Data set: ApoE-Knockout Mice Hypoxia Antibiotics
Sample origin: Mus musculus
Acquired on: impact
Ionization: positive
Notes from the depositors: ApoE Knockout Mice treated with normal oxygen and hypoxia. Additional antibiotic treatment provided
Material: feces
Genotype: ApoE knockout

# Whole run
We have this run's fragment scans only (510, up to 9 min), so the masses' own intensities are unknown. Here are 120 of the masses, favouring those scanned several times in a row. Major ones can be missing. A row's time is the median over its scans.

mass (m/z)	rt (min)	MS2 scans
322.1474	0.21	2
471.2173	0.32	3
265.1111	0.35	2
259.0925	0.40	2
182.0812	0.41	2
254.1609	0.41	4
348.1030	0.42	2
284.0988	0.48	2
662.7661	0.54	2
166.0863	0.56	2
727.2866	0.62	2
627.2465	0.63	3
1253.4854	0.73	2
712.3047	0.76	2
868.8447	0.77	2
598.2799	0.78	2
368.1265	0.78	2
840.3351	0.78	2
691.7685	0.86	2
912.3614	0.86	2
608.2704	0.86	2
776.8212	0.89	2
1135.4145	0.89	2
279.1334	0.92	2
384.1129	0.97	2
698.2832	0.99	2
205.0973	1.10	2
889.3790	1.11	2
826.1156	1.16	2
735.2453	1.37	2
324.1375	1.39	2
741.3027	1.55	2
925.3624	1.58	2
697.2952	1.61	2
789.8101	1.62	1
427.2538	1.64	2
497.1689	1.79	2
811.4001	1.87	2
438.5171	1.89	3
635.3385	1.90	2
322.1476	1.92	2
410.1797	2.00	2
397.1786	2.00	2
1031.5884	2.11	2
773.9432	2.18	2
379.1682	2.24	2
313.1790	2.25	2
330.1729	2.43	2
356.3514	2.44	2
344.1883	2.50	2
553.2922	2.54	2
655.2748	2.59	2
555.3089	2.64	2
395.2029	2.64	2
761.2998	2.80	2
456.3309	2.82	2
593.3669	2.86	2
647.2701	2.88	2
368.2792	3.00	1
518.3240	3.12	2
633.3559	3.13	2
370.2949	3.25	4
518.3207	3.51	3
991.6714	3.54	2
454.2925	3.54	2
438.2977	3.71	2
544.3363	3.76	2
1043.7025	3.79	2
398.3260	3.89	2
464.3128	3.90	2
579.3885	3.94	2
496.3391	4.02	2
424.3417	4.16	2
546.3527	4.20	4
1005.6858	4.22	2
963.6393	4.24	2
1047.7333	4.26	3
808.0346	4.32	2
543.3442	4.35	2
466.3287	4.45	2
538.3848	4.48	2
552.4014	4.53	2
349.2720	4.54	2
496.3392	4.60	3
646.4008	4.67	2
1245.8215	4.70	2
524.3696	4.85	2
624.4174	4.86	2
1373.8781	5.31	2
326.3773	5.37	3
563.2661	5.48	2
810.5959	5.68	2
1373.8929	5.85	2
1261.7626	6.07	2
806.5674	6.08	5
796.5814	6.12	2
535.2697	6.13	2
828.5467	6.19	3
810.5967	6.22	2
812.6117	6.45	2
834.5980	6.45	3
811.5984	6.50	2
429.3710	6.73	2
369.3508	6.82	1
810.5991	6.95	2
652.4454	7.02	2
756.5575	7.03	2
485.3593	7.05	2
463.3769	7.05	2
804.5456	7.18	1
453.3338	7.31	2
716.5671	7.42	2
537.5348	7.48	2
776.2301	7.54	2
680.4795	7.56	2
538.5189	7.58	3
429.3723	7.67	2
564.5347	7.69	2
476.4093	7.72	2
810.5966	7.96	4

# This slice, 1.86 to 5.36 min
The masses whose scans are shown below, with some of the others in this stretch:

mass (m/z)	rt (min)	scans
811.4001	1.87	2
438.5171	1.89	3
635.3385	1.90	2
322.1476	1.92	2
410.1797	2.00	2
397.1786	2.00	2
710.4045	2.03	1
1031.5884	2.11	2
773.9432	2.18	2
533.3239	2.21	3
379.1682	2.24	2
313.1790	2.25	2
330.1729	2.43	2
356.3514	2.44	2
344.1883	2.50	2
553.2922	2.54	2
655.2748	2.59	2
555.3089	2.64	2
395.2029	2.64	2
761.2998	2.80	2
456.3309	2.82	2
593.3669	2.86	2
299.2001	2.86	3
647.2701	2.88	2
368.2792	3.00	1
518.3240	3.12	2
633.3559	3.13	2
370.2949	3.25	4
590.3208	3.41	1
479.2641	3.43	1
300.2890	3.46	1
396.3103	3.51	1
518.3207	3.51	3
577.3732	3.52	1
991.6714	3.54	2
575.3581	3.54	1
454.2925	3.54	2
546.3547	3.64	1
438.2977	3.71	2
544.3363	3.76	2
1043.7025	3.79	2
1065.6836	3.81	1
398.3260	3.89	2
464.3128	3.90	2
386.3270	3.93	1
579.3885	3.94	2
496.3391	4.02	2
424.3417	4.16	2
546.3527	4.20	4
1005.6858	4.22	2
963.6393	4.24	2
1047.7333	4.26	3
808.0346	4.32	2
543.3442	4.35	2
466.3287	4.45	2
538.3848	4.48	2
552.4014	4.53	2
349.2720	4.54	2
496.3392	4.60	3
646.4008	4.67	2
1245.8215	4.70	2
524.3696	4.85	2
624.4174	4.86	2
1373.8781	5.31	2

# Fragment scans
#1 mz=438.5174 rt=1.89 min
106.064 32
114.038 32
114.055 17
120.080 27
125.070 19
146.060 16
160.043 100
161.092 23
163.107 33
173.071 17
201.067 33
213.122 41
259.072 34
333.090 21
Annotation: Low-mass fragments fit 161.092 C6H13N2O3+, 114.055 C5H8NO2+, 106.064 C7H8N+. No confident formula. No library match.

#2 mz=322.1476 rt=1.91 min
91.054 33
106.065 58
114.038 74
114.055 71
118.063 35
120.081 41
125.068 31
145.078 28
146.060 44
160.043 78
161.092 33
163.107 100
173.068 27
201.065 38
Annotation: Low-mass fragments fit 163.107 C6H15N2O3+, 161.092 C6H13N2O3+, 120.081 C8H10N+, 114.055 C5H8NO2+, 106.065 C7H8N+, 91.054 C7H7+. Commonly read as 120.081 (phenylalanine immonium), 91.054 (benzyl or tropylium), though other structures fit. No confident formula. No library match.

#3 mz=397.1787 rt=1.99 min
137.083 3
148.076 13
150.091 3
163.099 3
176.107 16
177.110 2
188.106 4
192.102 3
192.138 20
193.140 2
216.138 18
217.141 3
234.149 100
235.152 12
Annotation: Tentative composition C19H29N2O5S+.
Peak formulas, by exact mass:
148.076 C9H10NO+
176.107 C11H14NO+
192.138 C12H18NO+
216.138 C14H18NO+
234.149 C14H20NO2+

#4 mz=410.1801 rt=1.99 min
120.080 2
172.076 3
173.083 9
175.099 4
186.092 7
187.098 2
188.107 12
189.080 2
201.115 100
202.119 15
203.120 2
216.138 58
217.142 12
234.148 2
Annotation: Tentative composition C20H28NO8+. This scan alone may not settle the call.
Peak formulas, by exact mass:
186.092 C12H12NO+
188.107 C12H14NO+
201.115 C13H15NO+•
216.138 C14H18NO+

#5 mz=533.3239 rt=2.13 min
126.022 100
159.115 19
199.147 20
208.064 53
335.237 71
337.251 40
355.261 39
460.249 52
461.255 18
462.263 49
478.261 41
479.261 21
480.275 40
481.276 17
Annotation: Likely taurohyocholic acid, CC(CCC(=O)NCCS(=O)(=O)O)C1CCC2C3C(O)C(O)C4CC(O)CCC4(C)C3CCC12C or a close isomer (C26H45NO7S, [M+NH4]+). Likely class: Steroids and steroid derivatives. This scan alone may not settle the call.
Ranked candidates for C26H45NO7S [M+NH4]+:
taurohyocholic acid, CC(CCC(=O)NCCS(=O)(=O)O)C1CCC2C3C(O)C(O)C4CC(O)CCC4(C)C3CCC12C: 0.36
CC(CCC(=O)NCCS(=O)(=O)O)C1CCC2C3(O)CCC4CC(O)CCC4(C)C3CC(O)C12C: 0.10
CC(CCC(=O)NCCS(=O)(=O)O)C1CCC2(O)C3C(O)CC4CC(O)CCC4(C)C3CCC12C: 0.06
CC(CCC(=O)NCCS(=O)(=O)O)C1CCC2C3C(O)CC4CC(O)CCC4(C)C3(O)CCC12C: 0.05
other: 0.43
Peak formulas, by exact mass:
126.022 C2H8NO3S+
199.147 C15H19+
208.064 C7H14NO4S+
460.249 C23H40O7S+•
461.255 C23H41O7S+ (C3H8N2 lost)
480.275 C26H42NO5S+ (2 H2O + NH3 lost)

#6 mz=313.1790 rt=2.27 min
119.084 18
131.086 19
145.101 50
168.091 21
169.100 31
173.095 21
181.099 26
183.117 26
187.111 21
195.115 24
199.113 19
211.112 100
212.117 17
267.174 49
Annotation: Ion C20H25O3+, likely [M+H]+ of C20H24O3; structure open.
Ranked candidates for C20H24O3 [M+H]+:
CCc1c(C)ccc2c1C(=O)CC1C3(C)CCCC21COC3=O: 0.26
C=C(C)c1ccc2c(c1)C(=O)CC1C(C)(C(=O)O)CCCC21C (in silico): 0.08
CCc1c(C)ccc2c1C(=O)CC1C3(C)CCCC21OCC3=O: 0.04
other: 0.62
Peak formulas, by exact mass:
131.086 C10H11+
145.101 C11H13+
169.100 C13H13+
183.117 C14H15+
187.111 C13H15O+
211.112 C15H15O+
267.174 C19H23O+ (CH2O2 lost)

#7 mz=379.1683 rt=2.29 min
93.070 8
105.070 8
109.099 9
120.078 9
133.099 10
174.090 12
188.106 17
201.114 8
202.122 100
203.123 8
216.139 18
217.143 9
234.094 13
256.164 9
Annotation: Tentative composition C19H27N2O4S+.
Ranked candidates for C19H26N2O4S [M+H]+:
Zinterol, CC(C)(Cc1ccccc1)NCC(O)c1ccc(O)c(NS(C)(=O)=O)c1: 0.28
other: 0.72
Peak formulas, by exact mass:
93.070 C7H9+
105.070 C8H9+
174.090 C11H12NO+
188.106 C12H14NO+
202.122 C13H16NO+
216.139 C14H18NO+
234.094 C13H16NOS+

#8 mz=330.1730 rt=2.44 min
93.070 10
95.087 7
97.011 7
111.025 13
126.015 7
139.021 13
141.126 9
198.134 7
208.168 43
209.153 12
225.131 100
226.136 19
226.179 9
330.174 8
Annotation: Tentative composition C16H28NO4S+. This scan alone may not settle the call.
Peak formulas, by exact mass:
93.070 C7H9+
97.011 C5H5S+
139.021 C7H7OS+
141.126 C9H17O+
208.168 C13H22NO+
209.153 C13H21O2+
225.131 C13H21OS+
226.179 C13H24NO2+
330.174 precursor

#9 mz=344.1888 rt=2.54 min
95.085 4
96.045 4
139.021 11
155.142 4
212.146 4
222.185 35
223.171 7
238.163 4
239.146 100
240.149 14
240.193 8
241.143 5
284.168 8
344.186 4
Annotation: Tentative composition C17H30NO4S+.
Peak formulas, by exact mass:
95.085 C7H11+
139.021 C7H7OS+
212.146 C12H22NS+
222.185 C14H24NO+
239.146 C14H23OS+
241.143 C13H21O4+
284.168 C15H26NO2S+ (C2H4O2 lost)
344.186 precursor

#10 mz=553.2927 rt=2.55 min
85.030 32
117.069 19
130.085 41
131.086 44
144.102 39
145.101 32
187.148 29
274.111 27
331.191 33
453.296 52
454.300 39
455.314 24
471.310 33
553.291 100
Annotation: Low-mass fragments fit 145.101 C11H13+, 144.102 C7H14NO2+, 131.086 C10H11+, 117.069 C9H9+. No confident formula. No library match.

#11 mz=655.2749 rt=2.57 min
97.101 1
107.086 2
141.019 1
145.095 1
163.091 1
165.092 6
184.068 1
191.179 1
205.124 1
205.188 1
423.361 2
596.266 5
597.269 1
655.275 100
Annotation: Tentative composition C36H39N4O8+. This scan alone may not settle the call.

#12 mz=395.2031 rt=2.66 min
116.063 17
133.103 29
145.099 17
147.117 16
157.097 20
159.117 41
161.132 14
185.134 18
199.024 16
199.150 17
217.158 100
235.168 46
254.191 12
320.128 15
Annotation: Ion C19H32NaO7+, likely [M+Na]+ of C19H32O7; structure open. Another ion of the same compound would help confirm this.
Peak formulas, by exact mass:
116.063 C9H8+•
147.117 C11H15+
159.117 C12H15+
161.132 C12H17+
199.024 C8H7O6+
217.158 C15H21O+
235.168 C15H23O2+

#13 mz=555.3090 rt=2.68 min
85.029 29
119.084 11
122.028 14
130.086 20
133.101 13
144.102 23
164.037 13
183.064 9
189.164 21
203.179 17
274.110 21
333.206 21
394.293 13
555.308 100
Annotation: Tentative composition C28H47N2O7S+. This scan alone may not settle the call.
Peak formulas, by exact mass:
85.029 C4H5O2+
130.086 C6H12NO2+
133.101 C10H13+
144.102 C7H14NO2+
164.037 C5H10NO3S+
183.064 C9H11O4+
189.164 C14H21+
203.179 C15H23+
274.110 C12H20NO4S+
333.206 C20H29O4+
555.308 precursor

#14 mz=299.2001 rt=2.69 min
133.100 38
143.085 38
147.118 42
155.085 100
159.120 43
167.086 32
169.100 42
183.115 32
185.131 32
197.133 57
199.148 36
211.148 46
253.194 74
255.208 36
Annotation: Ion C20H27O2+, likely [M+H]+ of C20H26O2; structure open. Likely class: Prenol lipids.
Ranked candidates:
CC(C)c1ccc2c(c1)C(O)CC1C(C)(C(=O)O)CCCC21C as [M+H-H2O]+: 0.17
CC(C)c1ccc2c(c1)CC=C1C(C)(C(=O)O)CCCC12C as [M+H]+: 0.05
CC(C)c1ccc2c(c1)CC1OC(=O)C3(C)CCCC2(C)C13 as [M+H]+: 0.05
other: 0.73
Peak formulas, by exact mass:
143.085 C11H11+
155.085 C12H11+
167.086 C13H11+
169.100 C13H13+
197.133 C15H17+
199.148 C15H19+
211.148 C16H19+ (C4H8O2 lost)
253.194 C19H25+ (CH2O2 lost)

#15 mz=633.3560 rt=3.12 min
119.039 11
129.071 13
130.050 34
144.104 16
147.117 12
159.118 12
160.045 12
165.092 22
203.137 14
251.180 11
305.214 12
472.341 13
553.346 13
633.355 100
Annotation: Low-mass fragments fit 130.050 C5H8NO3+. No confident formula. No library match.

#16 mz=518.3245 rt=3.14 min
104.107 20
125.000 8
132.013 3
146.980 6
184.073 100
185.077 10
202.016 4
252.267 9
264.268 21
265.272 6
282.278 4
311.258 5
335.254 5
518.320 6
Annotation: Likely the lipid LPC 18:3 (C26H48NO7P, [M+H]+).
Peak formulas, by exact mass:
104.107 C5H14NO+
125.000 C2H6O4P+
184.073 C5H15NO4P+
264.268 C18H34N+
282.278 C18H36NO+
311.258 C19H35O3+
518.320 precursor

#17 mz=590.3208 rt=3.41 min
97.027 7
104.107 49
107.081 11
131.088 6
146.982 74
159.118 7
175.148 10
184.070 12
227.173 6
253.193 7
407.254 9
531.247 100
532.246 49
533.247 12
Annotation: A weak lead: LPC 22:6, C30H50NO7P, [M+Na]+.
Peak formulas, by exact mass:
97.027 C3H6NaO2+
104.107 C5H14NO+
146.982 C2H5NaO4P+
175.148 C13H19+
531.247 C27H41NaO7P+ (C3H9N lost)

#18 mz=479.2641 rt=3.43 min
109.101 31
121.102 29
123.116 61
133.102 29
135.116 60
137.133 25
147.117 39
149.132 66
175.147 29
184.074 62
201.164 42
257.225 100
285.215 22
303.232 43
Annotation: Losses from the precursor: C6H8O6 to 303.232. Low-mass fragments fit 149.132 C11H17+, 137.133 C10H17+, 135.116 C10H15+, 123.116 C9H15+, 121.102 C9H13+, 109.101 C8H13+. No confident formula. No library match.

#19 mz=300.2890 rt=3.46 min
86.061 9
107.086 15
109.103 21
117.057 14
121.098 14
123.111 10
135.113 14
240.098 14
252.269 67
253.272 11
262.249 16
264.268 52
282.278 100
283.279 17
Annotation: A weak lead: SPB 18:1;O2, C18H37NO2, [M+H]+.
Peak formulas, by exact mass:
86.061 C4H8NO+
107.086 C8H11+
252.269 C17H34N+ (CH4O2 lost)
264.268 C18H34N+ (2 H2O lost)
282.278 C18H36NO+ (H2O lost)

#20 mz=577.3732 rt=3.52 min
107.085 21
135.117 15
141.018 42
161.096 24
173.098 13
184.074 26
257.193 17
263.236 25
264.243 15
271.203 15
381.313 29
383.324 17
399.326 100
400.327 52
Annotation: Tentative composition C33H53O8+. This scan alone may not settle the call.
Ranked candidates for C33H52O8 [M+H]+:
1-Hydroxyvitamin D3 3-glucopyranoside, C=C1C(=CC=C2CCCC3(C)C2CCC3C(C)CCCC(C)C)CC(OC2OC(C(=O)O)C(O)C(O)C2O)CC1O: 0.12
other: 0.88
Peak formulas, by exact mass:
107.085 C8H11+
135.117 C10H15+
141.018 C6H5O4+
161.096 C11H13O+
263.236 C18H31O+
399.326 C27H43O2+

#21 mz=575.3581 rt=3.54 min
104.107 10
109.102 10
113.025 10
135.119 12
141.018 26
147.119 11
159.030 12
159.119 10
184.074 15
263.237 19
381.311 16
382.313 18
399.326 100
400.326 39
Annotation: Tentative composition C33H51O8+. This scan alone may not settle the call.
Peak formulas, by exact mass:
141.018 C6H5O4+
263.237 C18H31O+
399.326 C27H43O2+

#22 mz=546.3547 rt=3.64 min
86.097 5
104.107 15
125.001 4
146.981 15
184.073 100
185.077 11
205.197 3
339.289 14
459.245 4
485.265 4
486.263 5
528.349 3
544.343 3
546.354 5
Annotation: Likely the lipid LPC 20:3 (C28H52NO7P, [M+H]+). This scan alone may not settle the call.
Peak formulas, by exact mass:
86.097 C5H12N+
104.107 C5H14NO+
184.073 C5H15NO4P+
339.289 C21H39O3+
546.354 precursor

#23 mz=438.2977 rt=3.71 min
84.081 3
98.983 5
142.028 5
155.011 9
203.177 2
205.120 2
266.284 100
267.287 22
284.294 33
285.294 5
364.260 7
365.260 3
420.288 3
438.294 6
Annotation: Likely the lipid LPE O-16:1 (C21H44NO6P, [M+H]+). This scan alone may not settle the call.
Peak formulas, by exact mass:
266.284 C18H36N+
284.294 C18H38NO+
364.260 C18H39NO4P+ (C3H6O2 lost)
438.294 precursor

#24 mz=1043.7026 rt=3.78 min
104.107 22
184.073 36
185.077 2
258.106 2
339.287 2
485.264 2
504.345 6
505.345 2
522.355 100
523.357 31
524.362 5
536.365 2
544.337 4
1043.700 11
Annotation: The ion is C52H105N2O14P2+. Much of the strong signal is not assigned to this ion.

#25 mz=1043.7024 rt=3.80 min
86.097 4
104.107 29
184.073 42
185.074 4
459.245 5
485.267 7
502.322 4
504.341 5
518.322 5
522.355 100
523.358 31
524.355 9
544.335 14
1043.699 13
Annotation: The ion is C52H105N2O14P2+. Much of the strong signal is not assigned to this ion.

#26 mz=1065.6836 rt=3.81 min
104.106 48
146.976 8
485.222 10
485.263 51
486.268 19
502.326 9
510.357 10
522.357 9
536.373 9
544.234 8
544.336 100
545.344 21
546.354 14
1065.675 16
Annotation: The ion is C52H104N2NaO14P2+. This scan alone may not settle the call. Much of the strong signal is not assigned to this ion.

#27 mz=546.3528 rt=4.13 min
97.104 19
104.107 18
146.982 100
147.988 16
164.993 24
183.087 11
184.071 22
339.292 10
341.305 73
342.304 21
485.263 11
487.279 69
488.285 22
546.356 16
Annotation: A weak lead: LPC 18:0 or its isomer PC O-18:0, C26H54NO7P, [M+Na]+.
Peak formulas, by exact mass:
104.107 C5H14NO+
146.982 C2H5NaO4P+
164.993 C2H7NaO5P+
339.292 C24H37N+•
341.305 C21H41O3+
487.279 C23H45NaO7P+ (C3H9N lost)
546.356 precursor

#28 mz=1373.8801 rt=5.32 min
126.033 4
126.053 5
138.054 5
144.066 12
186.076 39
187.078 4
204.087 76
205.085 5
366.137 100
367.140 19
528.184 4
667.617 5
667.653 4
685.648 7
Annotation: A weak lead: PS O-29:2, C35H66NO9P, [2M+Na]+. Another ion of the same compound would help confirm this.
Peak formulas, by exact mass:
138.054 C7H8NO2+
186.076 C8H12NO4+
204.087 C8H14NO5+
205.085 C12H13O3+

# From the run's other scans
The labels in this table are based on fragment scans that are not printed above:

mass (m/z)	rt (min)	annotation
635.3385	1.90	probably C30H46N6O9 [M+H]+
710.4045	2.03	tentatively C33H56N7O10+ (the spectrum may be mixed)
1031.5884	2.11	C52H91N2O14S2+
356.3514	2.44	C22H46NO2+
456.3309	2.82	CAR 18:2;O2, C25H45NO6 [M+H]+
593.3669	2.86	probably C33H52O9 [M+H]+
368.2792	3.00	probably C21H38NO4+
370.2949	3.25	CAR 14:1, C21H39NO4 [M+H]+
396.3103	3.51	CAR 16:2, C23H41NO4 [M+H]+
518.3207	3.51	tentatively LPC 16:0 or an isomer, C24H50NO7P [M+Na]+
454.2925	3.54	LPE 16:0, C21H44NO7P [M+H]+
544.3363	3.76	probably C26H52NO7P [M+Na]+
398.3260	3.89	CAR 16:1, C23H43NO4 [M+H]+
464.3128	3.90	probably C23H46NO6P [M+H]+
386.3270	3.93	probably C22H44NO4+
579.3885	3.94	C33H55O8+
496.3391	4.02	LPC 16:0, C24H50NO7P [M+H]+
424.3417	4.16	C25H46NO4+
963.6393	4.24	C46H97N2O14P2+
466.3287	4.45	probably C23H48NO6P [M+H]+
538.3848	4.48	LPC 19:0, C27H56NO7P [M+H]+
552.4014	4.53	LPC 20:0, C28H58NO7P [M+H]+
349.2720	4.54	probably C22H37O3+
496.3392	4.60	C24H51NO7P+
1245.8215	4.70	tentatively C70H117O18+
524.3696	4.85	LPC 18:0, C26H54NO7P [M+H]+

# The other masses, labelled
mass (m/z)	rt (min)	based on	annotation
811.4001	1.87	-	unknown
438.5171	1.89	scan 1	unknown
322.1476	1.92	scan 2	unknown
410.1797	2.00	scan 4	tentatively C20H28NO8+
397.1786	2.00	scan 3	tentatively C19H29N2O5S+
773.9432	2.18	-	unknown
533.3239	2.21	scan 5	likely taurohyocholic acid or an isomer, C26H45NO7S [M+NH4]+
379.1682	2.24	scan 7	tentatively C19H27N2O4S+
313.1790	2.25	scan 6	probably C20H24O3 [M+H]+
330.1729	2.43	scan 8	tentatively C16H28NO4S+
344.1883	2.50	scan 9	tentatively C17H30NO4S+
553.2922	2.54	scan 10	unknown
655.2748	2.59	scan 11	tentatively C36H39N4O8+
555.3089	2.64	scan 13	tentatively C28H47N2O7S+
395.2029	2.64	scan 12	probably C19H32O7 [M+Na]+
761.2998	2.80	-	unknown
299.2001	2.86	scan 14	probably C20H26O2 [M+H]+
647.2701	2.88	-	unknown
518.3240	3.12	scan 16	likely LPC 18:3, C26H48NO7P [M+H]+
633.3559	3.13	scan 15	unknown
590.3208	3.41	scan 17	tentatively LPC 22:6, C30H50NO7P [M+Na]+
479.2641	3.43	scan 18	unknown
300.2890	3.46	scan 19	tentatively SPB 18:1;O2, C18H37NO2 [M+H]+
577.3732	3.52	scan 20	tentatively C33H53O8+
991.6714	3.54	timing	probably [2M+H]+ of the molecule that gives 518.3207 (tentatively LPC 16:0 or an isomer)
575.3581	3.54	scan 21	tentatively C33H51O8+
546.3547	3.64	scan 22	likely LPC 20:3, C28H52NO7P [M+H]+
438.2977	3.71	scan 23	likely LPE O-16:1, C21H44NO6P [M+H]+
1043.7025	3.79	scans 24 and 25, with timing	probably [2M+H]+ of the molecule that gives 544.3363 (C26H52NO7P)
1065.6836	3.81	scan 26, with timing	probably [2M+Na]+ of the molecule that gives 544.3363 (C26H52NO7P)
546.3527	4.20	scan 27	tentatively LPC 18:0 or its isomer PC O-18:0, C26H54NO7P [M+Na]+
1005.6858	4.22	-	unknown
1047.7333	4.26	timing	probably [2M+H]+ of the molecule that gives 546.3527 (tentatively LPC 18:0 or its isomer PC O-18:0)
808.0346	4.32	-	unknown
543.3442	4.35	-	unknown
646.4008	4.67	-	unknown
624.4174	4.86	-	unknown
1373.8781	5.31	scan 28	tentatively PS O-29:2, C35H66NO9P [2M+Na]+

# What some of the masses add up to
- At 3.51 min, 2 masses probably come from one molecule, tentatively LPC 16:0 or an isomer (C24H50NO7P): 518.3207 [M+Na]+ and 991.6714 [2M+H]+.
- At 3.76 min, 3 masses probably come from one molecule, C26H52NO7P: 544.3363 [M+Na]+, 1043.7025 [2M+H]+ and 1065.6836 [2M+Na]+.
- At 4.20 min, 2 masses probably come from one molecule, tentatively LPC 18:0 or its isomer PC O-18:0 (C26H54NO7P): 546.3527 [M+Na]+ and 1047.7333 [2M+H]+.